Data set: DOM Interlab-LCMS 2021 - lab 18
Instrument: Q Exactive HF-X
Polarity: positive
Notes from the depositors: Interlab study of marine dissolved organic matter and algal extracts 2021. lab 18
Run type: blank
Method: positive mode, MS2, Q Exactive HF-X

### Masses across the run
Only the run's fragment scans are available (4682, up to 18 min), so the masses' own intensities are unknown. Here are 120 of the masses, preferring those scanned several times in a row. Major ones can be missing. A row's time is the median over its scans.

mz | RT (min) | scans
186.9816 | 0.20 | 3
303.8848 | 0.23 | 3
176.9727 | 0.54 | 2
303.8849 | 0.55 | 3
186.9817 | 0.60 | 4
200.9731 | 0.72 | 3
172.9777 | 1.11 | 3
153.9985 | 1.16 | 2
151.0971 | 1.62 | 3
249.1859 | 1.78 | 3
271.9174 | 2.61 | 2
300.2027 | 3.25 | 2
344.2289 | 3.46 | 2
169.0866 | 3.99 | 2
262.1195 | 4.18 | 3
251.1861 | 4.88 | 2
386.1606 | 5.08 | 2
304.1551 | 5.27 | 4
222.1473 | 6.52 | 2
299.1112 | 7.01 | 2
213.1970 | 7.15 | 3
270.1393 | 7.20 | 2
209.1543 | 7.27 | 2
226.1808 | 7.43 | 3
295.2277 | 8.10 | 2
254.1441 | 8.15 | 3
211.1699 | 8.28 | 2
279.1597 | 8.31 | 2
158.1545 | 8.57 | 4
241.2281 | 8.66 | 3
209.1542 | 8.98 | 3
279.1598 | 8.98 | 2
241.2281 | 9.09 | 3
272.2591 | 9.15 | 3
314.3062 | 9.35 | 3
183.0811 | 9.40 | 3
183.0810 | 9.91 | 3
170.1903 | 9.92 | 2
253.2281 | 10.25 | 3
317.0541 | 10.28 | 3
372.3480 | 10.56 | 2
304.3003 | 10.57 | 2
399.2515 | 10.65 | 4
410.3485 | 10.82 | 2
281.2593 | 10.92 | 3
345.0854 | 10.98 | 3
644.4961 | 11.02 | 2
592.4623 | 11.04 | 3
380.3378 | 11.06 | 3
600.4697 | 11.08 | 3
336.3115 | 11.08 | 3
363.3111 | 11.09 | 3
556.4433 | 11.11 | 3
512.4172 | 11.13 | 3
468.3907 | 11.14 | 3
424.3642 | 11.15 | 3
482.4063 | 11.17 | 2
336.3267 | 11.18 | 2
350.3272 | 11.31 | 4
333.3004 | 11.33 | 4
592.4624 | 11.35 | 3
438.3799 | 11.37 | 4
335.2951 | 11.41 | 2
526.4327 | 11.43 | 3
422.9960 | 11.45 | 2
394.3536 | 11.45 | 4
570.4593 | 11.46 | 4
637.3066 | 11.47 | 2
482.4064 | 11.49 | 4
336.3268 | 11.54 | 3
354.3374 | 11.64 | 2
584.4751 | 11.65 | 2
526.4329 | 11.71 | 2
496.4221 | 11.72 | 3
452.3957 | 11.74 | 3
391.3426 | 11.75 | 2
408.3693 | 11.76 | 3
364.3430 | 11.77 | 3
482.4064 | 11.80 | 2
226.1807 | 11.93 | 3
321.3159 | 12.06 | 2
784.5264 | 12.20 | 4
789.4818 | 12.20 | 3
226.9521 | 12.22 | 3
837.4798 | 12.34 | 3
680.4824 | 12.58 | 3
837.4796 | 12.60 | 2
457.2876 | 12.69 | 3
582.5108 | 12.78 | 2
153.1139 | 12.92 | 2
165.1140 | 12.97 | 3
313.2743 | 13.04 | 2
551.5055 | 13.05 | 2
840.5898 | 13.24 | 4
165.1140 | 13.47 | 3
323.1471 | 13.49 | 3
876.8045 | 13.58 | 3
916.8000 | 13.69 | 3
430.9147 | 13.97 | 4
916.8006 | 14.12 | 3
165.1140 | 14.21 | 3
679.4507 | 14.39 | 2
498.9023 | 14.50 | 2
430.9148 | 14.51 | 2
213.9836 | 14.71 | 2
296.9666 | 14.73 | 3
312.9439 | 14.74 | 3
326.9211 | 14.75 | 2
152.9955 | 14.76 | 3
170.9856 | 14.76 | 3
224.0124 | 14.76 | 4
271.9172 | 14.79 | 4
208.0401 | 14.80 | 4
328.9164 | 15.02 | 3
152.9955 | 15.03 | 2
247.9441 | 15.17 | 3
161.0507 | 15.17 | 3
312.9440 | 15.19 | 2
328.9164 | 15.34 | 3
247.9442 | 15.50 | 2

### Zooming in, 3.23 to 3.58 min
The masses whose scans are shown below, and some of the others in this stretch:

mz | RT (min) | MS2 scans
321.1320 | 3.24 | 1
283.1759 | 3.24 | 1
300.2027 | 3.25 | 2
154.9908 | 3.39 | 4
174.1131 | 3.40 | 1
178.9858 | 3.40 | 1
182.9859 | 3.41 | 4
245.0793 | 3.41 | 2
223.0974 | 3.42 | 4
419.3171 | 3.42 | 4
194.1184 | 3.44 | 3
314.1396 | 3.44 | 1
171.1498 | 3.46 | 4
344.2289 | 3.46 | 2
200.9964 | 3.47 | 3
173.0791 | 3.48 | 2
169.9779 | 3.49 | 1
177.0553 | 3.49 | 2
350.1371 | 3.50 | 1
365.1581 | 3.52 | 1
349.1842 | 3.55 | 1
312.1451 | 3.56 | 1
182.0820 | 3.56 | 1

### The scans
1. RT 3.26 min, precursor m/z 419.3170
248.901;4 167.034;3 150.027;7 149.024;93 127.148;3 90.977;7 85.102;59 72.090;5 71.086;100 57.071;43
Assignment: C26H43O4+; most likely C26H42O4 as [M+H]+. No structure assigned. Confidence 0.97. Likely class: Benzene and substituted derivatives.
Fragment ions: m/z 57.071 C4H9+; m/z 71.086 C5H11+; m/z 85.102 C6H13+; m/z 149.024 C8H5O3+

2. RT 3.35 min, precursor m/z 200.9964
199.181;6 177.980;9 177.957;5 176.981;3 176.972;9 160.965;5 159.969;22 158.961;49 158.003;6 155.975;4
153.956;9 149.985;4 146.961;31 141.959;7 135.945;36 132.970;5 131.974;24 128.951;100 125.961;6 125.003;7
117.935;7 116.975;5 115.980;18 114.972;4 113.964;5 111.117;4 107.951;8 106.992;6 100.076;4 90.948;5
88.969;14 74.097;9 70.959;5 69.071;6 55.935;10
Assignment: Likely inorganic or metal-containing ion. Confidence 0.80.

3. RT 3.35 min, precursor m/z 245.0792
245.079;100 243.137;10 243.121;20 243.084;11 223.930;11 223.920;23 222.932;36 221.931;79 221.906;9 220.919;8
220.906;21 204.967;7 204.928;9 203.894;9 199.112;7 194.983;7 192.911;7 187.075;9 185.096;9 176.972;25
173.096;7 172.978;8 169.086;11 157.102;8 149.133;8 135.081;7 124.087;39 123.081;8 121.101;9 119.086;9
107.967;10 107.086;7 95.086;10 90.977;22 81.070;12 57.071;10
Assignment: Tentative composition C12H14NaO4+. This ion alone may not settle the call.

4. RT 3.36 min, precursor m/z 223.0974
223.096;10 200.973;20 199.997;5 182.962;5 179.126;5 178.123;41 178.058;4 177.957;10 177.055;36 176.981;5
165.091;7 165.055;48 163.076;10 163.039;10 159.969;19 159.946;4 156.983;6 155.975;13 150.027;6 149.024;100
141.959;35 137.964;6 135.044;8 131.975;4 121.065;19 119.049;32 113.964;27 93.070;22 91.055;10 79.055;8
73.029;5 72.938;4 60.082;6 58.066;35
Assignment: C12H15O4+; most likely C12H14O4 as [M+H]+. No structure assigned. Confidence 0.83.
Fragment ions: m/z 73.029 C3H5O2+; m/z 79.055 C6H7+; m/z 91.055 C7H7+; m/z 93.070 C7H9+; m/z 119.049 C8H7O+; m/z 121.065 C8H9O+; m/z 135.044 C8H7O2+; m/z 149.024 C8H5O3+; m/z 163.039 C9H7O3+; m/z 163.076 C10H11O2+; m/z 165.055 C9H9O3+; m/z 165.091 C10H13O2+; m/z 177.055 C10H9O3+; m/z 223.096 C12H15O4+ precursor

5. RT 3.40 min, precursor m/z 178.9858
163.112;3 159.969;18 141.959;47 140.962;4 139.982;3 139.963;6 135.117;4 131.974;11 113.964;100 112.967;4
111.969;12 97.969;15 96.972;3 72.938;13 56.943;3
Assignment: Likely inorganic or metal-containing ion. Confidence 0.80.

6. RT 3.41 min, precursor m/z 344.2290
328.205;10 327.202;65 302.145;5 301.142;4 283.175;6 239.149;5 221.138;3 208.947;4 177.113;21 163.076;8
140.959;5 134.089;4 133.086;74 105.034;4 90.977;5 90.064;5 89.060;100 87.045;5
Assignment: [M+NH4]+ of C14H30O8: heptaethylene glycol, OCCOCCOCCOCCOCCOCCOCCO. Confidence 0.94.
Fragment ions: m/z 87.045 C4H7O2+; m/z 89.060 C4H9O2+ from *CCOCCO; m/z 133.086 C6H13O3+ from *CCOCCOCCO; m/z 163.076 C10H11O2+; m/z 177.113 C8H17O4+ from *CCOCCOCCOCCO; m/z 239.149 C10H23O6+ from *OCCOCCOCCOCCOCCO; m/z 327.202 C14H31O8+
Chance of each structure for C14H30O8 [M+NH4]+: heptaethylene glycol, OCCOCCOCCOCCOCCOCCOCCO 0.94; not listed 0.06

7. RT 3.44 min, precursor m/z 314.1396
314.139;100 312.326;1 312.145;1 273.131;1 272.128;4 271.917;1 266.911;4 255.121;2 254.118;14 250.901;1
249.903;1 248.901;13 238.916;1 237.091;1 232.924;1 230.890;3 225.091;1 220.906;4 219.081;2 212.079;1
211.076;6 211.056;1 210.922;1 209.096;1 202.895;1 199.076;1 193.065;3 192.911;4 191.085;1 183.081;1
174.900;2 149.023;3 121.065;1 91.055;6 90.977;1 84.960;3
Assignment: C18H20NO4+; most likely C18H19NO4 as [M+H]+. No structure assigned.

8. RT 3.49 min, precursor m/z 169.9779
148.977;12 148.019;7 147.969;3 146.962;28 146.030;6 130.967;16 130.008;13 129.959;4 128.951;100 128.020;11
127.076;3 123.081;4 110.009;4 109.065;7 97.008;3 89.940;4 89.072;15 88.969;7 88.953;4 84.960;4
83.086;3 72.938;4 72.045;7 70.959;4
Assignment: Reads as iron adduct ion (FeC4H6N2O2+). Confidence 0.97.

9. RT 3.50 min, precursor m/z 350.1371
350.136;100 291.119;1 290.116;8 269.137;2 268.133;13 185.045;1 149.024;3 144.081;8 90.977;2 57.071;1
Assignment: [M+Na]+ of C19H21NO4, probably 6-Monoacetylmorphine, CC(=O)OC1C=CC2C3Cc4ccc(O)c5c4C2(CCN3C)C1O5. Confidence 0.77.
Fragment ions: m/z 57.071 C4H9+; m/z 144.081 C10H10N+; m/z 149.024 C8H5O3+; m/z 268.133 C17H18NO2+ from *C1C=CC2C3Cc4ccc(O)c5c4C2(CCN3C)C1O5; m/z 290.116 C17H17NNaO2+; m/z 350.136 C19H21NNaO4+ precursor
Chance of each structure for C19H21NO4 [M+Na]+: 6-Monoacetylmorphine, CC(=O)OC1C=CC2C3Cc4ccc(O)c5c4C2(CCN3C)C1O5 0.77; not listed 0.23

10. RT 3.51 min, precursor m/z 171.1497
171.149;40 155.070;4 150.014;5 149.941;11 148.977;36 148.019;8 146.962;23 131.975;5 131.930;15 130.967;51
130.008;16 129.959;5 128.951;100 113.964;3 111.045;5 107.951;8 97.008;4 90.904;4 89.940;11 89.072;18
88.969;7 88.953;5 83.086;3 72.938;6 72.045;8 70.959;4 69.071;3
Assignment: Tentative composition C9H19N2O+. This spectrum alone may not be enough to confirm it. Some main peaks are unassigned, so the spectrum may be mixed.

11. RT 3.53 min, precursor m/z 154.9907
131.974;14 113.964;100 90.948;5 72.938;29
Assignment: Likely inorganic or metal-containing ion. Confidence 0.80.

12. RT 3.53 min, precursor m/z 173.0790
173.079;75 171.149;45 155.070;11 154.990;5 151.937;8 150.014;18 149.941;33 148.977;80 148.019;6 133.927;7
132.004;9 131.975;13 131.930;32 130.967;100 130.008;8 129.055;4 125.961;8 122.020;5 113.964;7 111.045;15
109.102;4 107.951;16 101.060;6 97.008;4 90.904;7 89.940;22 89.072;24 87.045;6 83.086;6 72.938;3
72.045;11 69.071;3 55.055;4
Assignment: Tentative composition C6H14NaO4+. This spectrum alone may not be enough to confirm it. Some main peaks are unassigned, so the spectrum may be mixed.

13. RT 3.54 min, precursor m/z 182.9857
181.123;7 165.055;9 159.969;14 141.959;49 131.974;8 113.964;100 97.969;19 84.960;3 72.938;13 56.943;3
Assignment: Likely inorganic or metal-containing ion. Confidence 0.80.

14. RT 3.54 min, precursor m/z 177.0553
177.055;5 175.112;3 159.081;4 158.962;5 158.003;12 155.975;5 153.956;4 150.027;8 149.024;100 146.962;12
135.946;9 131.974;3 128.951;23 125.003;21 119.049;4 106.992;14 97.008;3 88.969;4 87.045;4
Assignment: Tentative composition C10H9O3+. Possibly formed in the source. Confidence 0.76.
Fragment ions: m/z 149.024 C8H5O3+; m/z 177.055 C10H9O3+ precursor

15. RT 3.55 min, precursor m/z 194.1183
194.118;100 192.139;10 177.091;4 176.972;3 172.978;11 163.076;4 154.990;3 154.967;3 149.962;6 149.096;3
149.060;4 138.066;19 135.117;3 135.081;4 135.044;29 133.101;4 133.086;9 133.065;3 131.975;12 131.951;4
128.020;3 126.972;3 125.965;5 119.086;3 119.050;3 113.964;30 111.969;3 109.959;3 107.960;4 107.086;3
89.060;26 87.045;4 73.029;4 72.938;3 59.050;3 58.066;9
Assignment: Tentative composition C11H16NO2+.

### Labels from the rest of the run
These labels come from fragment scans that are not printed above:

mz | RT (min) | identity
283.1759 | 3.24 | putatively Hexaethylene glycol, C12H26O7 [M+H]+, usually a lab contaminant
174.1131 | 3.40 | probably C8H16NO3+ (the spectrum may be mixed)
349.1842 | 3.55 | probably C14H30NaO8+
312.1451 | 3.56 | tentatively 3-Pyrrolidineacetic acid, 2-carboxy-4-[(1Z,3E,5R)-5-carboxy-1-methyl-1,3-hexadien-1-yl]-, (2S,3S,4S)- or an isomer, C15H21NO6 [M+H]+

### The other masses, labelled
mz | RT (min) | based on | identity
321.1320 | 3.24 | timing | probably [M+K]+ of the molecule that gives 283.1759 (putatively Hexaethylene glycol), usually a lab contaminant
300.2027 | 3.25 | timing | probably [M+NH4]+ of the molecule that gives 283.1759 (putatively Hexaethylene glycol), usually a lab contaminant
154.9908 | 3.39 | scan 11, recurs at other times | probably an inorganic or metal-containing ion (perhaps background, or a peak's tail)
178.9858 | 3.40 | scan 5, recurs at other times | probably an inorganic or metal-containing ion (perhaps background, or a peak's tail)
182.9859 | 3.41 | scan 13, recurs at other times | probably an inorganic or metal-containing ion (perhaps background, or a peak's tail)
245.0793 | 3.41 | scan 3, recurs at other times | tentatively C12H14NaO4+ (perhaps background, or a peak's tail)
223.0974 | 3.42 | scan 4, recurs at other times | probably C12H14O4 [M+H]+ (perhaps background, or a peak's tail)
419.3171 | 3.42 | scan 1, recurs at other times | probably C26H42O4 [M+H]+ (perhaps background, or a peak's tail)
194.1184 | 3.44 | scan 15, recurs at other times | tentatively C11H16NO2+ (perhaps background, or a peak's tail)
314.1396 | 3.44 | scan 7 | probably C18H19NO4 [M+H]+
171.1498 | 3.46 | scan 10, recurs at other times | tentatively C9H19N2O+ (the spectrum may be mixed) (perhaps background, or a peak's tail)
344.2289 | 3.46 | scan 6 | heptaethylene glycol, C14H30O8 [M+NH4]+, usually a lab contaminant
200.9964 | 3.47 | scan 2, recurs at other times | probably an inorganic or metal-containing ion (perhaps background, or a peak's tail)
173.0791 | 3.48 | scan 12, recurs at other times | tentatively C6H14NaO4+ (the spectrum may be mixed) (perhaps background, or a peak's tail)
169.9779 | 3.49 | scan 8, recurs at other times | probably an iron adduct ion (perhaps background, or a peak's tail)
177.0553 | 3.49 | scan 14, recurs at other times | tentatively C10H9O3+ (perhaps background, or a peak's tail)
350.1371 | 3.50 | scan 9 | likely 6-Monoacetylmorphine, C19H21NO4 [M+Na]+
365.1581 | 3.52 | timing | probably [M+K]+ of the molecule that gives 344.2289 (heptaethylene glycol), usually a lab contaminant
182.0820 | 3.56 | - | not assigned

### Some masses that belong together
- At 3.24 min, 3 masses probably come from one molecule, putatively Hexaethylene glycol (C12H26O7), usually a lab contaminant: 283.1759 [M+H]+, 300.2027 [M+NH4]+ and 321.1320 [M+K]+.
- At 3.46 min, 2 masses probably come from one molecule, heptaethylene glycol (C14H30O8), usually a lab contaminant: 344.2289 [M+NH4]+ and 365.1581 [M+K]+.